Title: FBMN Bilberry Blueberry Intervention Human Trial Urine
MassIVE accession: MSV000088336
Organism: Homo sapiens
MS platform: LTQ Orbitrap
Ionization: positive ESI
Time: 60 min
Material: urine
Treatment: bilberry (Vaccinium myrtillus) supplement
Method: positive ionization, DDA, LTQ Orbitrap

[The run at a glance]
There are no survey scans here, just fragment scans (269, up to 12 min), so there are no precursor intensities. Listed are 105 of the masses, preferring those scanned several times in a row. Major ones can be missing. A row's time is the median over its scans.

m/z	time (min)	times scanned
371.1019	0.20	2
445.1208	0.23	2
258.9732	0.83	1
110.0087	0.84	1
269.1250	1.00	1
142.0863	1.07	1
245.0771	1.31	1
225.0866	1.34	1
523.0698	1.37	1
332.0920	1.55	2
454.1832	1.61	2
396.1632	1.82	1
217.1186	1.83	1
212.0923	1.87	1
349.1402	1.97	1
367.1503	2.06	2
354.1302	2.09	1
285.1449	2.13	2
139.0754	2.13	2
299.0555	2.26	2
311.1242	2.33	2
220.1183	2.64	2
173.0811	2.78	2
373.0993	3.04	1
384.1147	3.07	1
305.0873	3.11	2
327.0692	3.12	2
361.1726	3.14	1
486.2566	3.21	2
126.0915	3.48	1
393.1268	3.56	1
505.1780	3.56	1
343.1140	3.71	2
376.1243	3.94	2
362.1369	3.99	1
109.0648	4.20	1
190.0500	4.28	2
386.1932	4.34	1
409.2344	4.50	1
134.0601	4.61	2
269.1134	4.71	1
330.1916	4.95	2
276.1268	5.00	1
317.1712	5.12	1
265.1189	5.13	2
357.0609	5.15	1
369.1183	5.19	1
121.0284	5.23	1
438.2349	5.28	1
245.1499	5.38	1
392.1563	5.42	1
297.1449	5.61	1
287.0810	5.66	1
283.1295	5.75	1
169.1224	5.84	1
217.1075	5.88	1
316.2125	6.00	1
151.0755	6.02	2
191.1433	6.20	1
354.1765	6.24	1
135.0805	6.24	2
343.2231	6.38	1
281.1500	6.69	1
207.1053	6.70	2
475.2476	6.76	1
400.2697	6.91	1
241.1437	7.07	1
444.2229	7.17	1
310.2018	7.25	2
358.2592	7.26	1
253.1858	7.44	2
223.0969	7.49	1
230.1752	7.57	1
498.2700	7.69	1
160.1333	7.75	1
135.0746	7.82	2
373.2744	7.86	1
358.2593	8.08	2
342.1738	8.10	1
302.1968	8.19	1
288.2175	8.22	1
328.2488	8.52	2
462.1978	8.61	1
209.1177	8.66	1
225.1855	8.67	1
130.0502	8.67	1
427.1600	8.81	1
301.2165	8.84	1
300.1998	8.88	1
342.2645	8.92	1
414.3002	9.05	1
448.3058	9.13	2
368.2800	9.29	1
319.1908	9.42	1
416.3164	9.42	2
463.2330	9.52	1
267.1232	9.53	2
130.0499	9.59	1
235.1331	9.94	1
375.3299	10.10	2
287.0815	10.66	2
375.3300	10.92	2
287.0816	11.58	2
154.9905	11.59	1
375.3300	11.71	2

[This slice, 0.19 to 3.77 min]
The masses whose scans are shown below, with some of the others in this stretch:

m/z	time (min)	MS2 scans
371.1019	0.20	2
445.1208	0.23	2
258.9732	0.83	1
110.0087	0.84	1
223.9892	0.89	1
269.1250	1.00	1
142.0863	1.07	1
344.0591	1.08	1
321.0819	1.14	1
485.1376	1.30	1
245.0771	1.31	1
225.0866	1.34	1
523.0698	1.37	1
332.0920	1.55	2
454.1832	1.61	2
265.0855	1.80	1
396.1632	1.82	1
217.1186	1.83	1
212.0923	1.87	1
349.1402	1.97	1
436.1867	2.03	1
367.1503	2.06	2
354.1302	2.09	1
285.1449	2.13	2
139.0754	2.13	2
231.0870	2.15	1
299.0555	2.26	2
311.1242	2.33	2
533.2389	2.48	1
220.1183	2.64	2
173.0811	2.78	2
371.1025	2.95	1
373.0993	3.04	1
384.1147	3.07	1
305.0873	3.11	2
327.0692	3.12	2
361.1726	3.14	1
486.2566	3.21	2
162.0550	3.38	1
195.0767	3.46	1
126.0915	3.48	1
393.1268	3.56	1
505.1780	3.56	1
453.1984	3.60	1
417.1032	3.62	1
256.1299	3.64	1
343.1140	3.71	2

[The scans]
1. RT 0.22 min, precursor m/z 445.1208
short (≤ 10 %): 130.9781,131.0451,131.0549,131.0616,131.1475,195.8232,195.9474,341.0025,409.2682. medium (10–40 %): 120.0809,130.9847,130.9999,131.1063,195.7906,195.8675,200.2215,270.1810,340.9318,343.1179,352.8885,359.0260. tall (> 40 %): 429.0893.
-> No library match. No formula scored well.

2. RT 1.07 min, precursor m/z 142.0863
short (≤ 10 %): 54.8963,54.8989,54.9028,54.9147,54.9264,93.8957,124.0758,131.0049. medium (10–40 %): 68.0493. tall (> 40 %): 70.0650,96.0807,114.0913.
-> Ion formula C7H12NO2+; adduct and structure open. Confidence 1.00.
Possible structures for C7H11NO2 [M+H]+ (probability):
- CC1OC(=O)C2CCCN12: 0.27
- something else: 0.73
Peaks:
- 114.0913 = C6H12NO+ (CO lost)
- 96.0807 = C6H10N+ (CH2O2 lost)
- 70.0650 = C4H8N+ (C3H4O2 lost)
- 68.0493 = C4H6N+ (C3H6O2 lost)

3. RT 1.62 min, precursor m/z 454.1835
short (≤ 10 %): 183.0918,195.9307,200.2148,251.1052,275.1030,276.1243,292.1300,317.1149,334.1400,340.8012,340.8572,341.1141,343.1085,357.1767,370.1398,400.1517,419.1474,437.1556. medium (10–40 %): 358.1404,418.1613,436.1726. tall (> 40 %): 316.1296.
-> C20H28N3O9+; most likely C20H27N3O9 as [M+H]+. No structure assigned. Confidence 0.72.
Peaks:
- 437.1556 = C20H25N2O9+ (NH3 lost)
- 418.1613 = C20H24N3O7+ (2 H2O lost)
- 275.1030 = C14H15N2O4+
- 251.1052 = C17H15O2+

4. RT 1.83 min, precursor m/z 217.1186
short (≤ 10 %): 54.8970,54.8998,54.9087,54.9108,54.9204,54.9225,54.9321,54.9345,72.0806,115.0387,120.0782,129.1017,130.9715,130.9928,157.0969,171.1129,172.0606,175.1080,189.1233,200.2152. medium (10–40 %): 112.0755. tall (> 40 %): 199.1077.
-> C9H17N2O4+; most likely C9H16N2O4 as [M+H]+. No structure assigned. Confidence 0.92. Class: Carboxylic acids and derivatives.
Possible structures for C9H16N2O4 [M+H]+ (probability):
- 2,5-Bis(acetylamino)pentanoic acid, CC(=O)NCCCC(NC(C)=O)C(=O)O: 0.09
- 6-acetamido-2-formamidohexanoic acid, CC(=O)NCCCCC(NC=O)C(=O)O: 0.05
- 2-acetamido-6-formamidohexanoic acid, CC(=O)NC(CCCCNC=O)C(=O)O (in silico): 0.03
- something else: 0.83
Peaks:
- 199.1077 = C9H15N2O3+ (H2O lost)
- 171.1129 = C8H15N2O2+ (CH2O2 lost)
- 129.1017 = C6H13N2O+ (C3H4O3 lost)
- 112.0755 = C6H10NO+

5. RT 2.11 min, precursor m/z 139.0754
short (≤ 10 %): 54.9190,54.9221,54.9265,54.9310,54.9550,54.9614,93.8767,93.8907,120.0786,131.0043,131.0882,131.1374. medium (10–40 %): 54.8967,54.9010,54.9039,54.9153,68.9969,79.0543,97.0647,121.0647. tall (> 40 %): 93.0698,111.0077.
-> C8H11O2+; most likely C8H10O2 as [M+H]+. No structure assigned. This scan alone may not settle the call. Confidence 0.73.
Peaks:
- 121.0647 = C8H9O+ (H2O lost)
- 97.0647 = C6H9O+ (C2H2O lost)
- 93.0698 = C7H9+ (CH2O2 lost)
- 79.0543 = C6H7+ (C2H4O2 lost)
- 68.9969 = C3HO2+ (C5H10 lost)

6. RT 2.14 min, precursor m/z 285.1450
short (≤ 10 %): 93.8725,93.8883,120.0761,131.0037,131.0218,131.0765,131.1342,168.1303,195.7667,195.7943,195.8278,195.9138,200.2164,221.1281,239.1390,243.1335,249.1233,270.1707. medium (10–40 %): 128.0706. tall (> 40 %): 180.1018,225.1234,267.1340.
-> C13H21N2O5+; most likely C13H20N2O5 as [M+H]+. No structure assigned. Confidence 0.86. Class: Carboxylic acids and derivatives.
Peaks:
- 267.1340 = C13H19N2O4+ (H2O lost)
- 249.1233 = C13H17N2O3+ (2 H2O lost)
- 243.1335 = C11H19N2O4+ (C2H2O lost)
- 239.1390 = C12H19N2O3+ (CH2O2 lost)
- 225.1234 = C11H17N2O3+ (C2H4O2 lost)
- 180.1018 = C10H14NO2+
- 128.0706 = C6H10NO2+

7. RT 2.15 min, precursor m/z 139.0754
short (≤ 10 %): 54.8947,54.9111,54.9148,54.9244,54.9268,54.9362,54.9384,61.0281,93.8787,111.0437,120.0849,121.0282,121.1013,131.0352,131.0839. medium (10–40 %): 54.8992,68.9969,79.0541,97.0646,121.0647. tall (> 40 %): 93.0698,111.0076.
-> Ion formula C8H11O2+; adduct and structure open. Confidence 0.99.
Peaks:
- 121.0647 = C8H9O+ (H2O lost)
- 111.0437 = C6H7O2+ (C2H4 lost)
- 97.0646 = C6H9O+ (C2H2O lost)
- 93.0698 = C7H9+ (CH2O2 lost)
- 79.0541 = C6H7+ (C2H4O2 lost)
- 68.9969 = C3HO2+ (C5H10 lost)
- 61.0281 = C2H5O2+ (C6H6 lost)

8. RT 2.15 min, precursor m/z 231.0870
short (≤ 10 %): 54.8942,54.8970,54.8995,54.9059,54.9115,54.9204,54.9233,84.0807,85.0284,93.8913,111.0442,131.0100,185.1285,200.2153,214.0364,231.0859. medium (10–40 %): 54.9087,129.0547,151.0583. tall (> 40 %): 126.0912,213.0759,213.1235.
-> Best ion formula, uncertain: C10H15O6+. May be an in-source fragment. Much of the strong signal is not assigned to this ion.

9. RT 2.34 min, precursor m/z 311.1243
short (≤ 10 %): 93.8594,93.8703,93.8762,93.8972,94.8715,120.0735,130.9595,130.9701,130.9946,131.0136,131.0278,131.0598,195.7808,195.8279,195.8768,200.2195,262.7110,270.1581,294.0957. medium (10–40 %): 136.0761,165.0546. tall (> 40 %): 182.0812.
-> [M+H]+ of C14H18N2O6; a weak lead is Glutamyltyrosine, NC(CCC(=O)NC(Cc1ccc(O)cc1)C(=O)O)C(=O)O or something close to it. Confidence 0.58.
Possible structures for C14H18N2O6 [M+H]+ (probability):
- Glutamyltyrosine, NC(CCC(=O)NC(Cc1ccc(O)cc1)C(=O)O)C(=O)O: 0.35
- alpha-Glutamyl-Tyrosine, NC(CCC(=O)O)C(=O)NC(Cc1ccc(O)cc1)C(=O)O: 0.08
- something else: 0.57
Peaks:
- 294.0957 = C14H16NO6+ (NH3 lost)
- 182.0812 = C9H12NO3+
- 165.0546 = C9H9O3+
- 136.0761 = C8H10NO+
- 131.0598 = C8H7N2+

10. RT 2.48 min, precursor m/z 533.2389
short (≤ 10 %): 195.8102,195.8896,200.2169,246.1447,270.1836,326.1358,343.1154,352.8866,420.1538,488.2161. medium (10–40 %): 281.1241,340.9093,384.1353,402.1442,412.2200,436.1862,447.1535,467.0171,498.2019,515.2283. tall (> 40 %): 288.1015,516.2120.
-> C21H37N6O8S+; most likely C21H36N6O8S as [M+H]+. No structure assigned. Confidence 0.95. Class: Polypeptides.
Peaks:
- 516.2120 = C21H34N5O8S+ (NH3 lost)
- 515.2283 = C21H35N6O7S+ (H2O lost)
- 498.2019 = C21H32N5O7S+ (H2O + NH3 lost)
- 488.2161 = C20H34N5O7S+ (CH3NO lost)
- 447.1535 = C17H27N4O8S+ (C4H10N2 lost)
- 420.1538 = C15H26N5O7S+
- 402.1442 = C15H24N5O6S+
- 343.1154 = C11H23N2O8S+
- 281.1241 = C12H17N4O4+
- 246.1447 = C10H20N3O4+

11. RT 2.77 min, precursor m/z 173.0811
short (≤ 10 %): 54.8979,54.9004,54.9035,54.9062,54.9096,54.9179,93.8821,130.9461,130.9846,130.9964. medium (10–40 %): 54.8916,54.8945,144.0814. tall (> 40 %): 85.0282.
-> C8H13O4+; most likely C8H12O4 as [M+H]+. No structure assigned. This scan alone may not settle the call. Confidence 0.82.
Peaks:
- 85.0282 = C4H5O2+ (C4H8O2 lost)

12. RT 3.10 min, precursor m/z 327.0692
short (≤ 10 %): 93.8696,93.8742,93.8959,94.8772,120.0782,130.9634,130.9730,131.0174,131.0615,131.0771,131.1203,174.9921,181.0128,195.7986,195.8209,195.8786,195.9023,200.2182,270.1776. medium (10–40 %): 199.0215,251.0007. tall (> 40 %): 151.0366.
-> Best ion formula, uncertain: C12H16NaO9+. This scan alone may not settle the call. Confidence 0.79.
Peaks:
- 199.0215 = C6H8NaO6+
- 151.0366 = C6H8NaO3+

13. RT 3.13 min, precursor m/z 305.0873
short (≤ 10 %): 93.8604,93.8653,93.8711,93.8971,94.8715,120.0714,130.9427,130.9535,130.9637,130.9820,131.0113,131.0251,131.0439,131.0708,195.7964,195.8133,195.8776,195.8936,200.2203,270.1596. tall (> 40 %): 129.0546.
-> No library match. No formula scored well. Losses from the precursor: C6H8O6 to 129.0546.

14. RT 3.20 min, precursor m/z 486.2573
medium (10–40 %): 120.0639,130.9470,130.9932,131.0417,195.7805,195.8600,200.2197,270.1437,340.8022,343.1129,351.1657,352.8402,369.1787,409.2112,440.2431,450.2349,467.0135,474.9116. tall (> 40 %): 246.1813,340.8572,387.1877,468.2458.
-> Best ion formula, uncertain: C24H37N3NaO6+. Confidence 0.55.
Peaks:
- 468.2458 = C24H35N3NaO5+ (H2O lost)
- 409.2112 = C24H29N2O4+
- 387.1877 = C19H28N2NaO5+ (C5H9NO lost)
- 351.1657 = C18H25NO6+•
- 343.1129 = C15H18N3NaO5+•
- 270.1437 = C12H20N3O4+
- 131.0417 = C2H8N2NaO3+

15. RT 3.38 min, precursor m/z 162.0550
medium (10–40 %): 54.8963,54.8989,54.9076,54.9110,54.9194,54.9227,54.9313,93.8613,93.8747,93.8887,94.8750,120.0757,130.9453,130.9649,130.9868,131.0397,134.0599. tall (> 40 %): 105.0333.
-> C9H8NO2+; most likely C9H7NO2 as [M+H]+. No structure assigned. Much of the strong signal is not assigned to this ion.

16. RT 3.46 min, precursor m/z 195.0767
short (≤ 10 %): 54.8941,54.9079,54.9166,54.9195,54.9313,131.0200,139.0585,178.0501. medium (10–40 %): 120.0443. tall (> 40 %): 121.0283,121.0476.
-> Best ion formula, uncertain: C9H11N2O3+. This spectrum alone may not be enough to confirm it. Confidence 0.65.
Possible structures for C9H10N2O3 [M+H]+ (probability):
- 4-Aminohippuric acid, Nc1ccc(C(=O)NCC(=O)O)cc1: 0.46
- something else: 0.54
Peaks:
- 121.0283 = C7H5O2+ (C2H6N2O lost)
- 120.0443 = C7H6NO+ (C2H5NO2 lost)

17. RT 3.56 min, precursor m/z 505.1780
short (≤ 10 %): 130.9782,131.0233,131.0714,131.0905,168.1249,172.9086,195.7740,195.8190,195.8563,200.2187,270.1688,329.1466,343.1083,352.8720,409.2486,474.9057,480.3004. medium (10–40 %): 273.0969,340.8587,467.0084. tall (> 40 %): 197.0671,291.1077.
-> Best ion formula, uncertain: C18H33O16+. This scan alone may not settle the call. Confidence 0.65.
Peaks:
- 291.1077 = C12H19O8+
- 273.0969 = C12H17O7+

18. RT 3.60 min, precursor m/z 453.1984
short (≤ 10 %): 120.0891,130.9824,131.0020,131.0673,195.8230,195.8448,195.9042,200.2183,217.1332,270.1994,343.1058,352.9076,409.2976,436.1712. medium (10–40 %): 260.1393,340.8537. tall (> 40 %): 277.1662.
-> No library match. Ranked ion formulas (unconfirmed): C21H33N4O3S2+, score 0.19. Losses from the precursor: C6H8O6 to 277.1662.

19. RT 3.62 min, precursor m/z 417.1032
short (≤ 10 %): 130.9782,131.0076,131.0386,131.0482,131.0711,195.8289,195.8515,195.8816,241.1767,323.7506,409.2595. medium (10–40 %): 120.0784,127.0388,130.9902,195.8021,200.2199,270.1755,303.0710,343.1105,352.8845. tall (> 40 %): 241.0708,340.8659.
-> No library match. No formula scored well. Losses from the precursor: C6H8O6 to 241.0708.

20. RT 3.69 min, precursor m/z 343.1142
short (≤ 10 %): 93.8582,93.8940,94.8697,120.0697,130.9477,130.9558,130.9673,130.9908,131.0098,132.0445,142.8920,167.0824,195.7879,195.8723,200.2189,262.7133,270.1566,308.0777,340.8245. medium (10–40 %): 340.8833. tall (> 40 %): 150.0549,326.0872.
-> Best ion formula, uncertain: C14H19N2O8+. This scan alone may not settle the call. Confidence 0.74.
Possible structures for C14H15NO8 [M+NH4]+ (probability):
- Pancratistatin, O=C1NC2C(O)C(O)C(O)C(O)C2c2cc3c(c(O)c21)OCO3: 0.29
- something else: 0.71
Peaks:
- 326.0872 = C14H16NO8+ (NH3 lost)
- 150.0549 = C8H8NO2+
- 132.0445 = C8H6NO+

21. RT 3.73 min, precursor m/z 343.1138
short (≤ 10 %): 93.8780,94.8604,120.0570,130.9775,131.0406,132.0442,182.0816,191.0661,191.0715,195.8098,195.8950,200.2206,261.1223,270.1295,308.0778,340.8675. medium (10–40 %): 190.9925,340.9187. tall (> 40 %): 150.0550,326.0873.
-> C14H19N2O8+; most likely C14H15NO8 as [M+NH4]+. No structure assigned. This scan alone may not settle the call. Confidence 0.72.
Possible structures for C14H15NO8 [M+NH4]+ (probability):
- Pancratistatin, O=C1NC2C(O)C(O)C(O)C(O)C2c2cc3c(c(O)c21)OCO3: 0.33
- something else: 0.67
Peaks:
- 326.0873 = C14H16NO8+ (NH3 lost)
- 190.9925 = C4H3N2O7+
- 150.0550 = C8H8NO2+
- 132.0442 = C8H6NO+

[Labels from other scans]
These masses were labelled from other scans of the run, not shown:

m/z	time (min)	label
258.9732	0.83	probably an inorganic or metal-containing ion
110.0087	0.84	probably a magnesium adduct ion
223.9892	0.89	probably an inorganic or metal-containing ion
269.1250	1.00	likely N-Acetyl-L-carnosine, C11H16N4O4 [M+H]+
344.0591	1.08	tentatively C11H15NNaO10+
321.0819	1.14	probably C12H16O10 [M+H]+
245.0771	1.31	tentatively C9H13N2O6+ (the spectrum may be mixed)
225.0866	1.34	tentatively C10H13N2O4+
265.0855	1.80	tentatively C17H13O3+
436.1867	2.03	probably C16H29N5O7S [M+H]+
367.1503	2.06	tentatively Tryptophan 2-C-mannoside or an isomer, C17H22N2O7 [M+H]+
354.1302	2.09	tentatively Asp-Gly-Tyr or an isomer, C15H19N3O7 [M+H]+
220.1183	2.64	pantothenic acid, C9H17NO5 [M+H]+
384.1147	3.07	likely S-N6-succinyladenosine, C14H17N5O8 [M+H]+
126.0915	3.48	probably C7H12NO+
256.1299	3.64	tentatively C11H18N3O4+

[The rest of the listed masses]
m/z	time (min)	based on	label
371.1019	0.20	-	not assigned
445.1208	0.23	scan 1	not assigned
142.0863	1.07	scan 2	C7H12NO2+
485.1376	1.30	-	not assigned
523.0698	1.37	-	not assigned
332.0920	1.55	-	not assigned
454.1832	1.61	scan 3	probably C20H27N3O9 [M+H]+
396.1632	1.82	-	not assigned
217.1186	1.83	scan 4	probably C9H16N2O4 [M+H]+
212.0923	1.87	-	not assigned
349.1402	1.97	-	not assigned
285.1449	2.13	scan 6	probably C13H20N2O5 [M+H]+
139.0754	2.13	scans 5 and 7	probably C8H10O2 [M+H]+
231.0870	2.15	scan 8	tentatively C10H15O6+ (the spectrum may be mixed)
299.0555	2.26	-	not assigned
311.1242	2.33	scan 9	tentatively Glutamyltyrosine or an isomer, C14H18N2O6 [M+H]+
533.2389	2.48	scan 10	probably C21H36N6O8S [M+H]+
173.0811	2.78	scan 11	probably C8H12O4 [M+H]+
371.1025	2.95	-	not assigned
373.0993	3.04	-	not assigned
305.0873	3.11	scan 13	not assigned
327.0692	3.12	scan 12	tentatively C12H16NaO9+
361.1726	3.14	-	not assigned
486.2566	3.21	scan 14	tentatively C24H37N3NaO6+
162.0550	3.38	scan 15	probably C9H7NO2 [M+H]+ (the spectrum may be mixed)
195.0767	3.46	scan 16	tentatively C9H11N2O3+
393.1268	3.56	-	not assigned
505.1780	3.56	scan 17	tentatively C18H33O16+
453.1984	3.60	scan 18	not assigned
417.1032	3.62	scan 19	not assigned
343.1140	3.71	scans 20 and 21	probably C14H15NO8 [M+NH4]+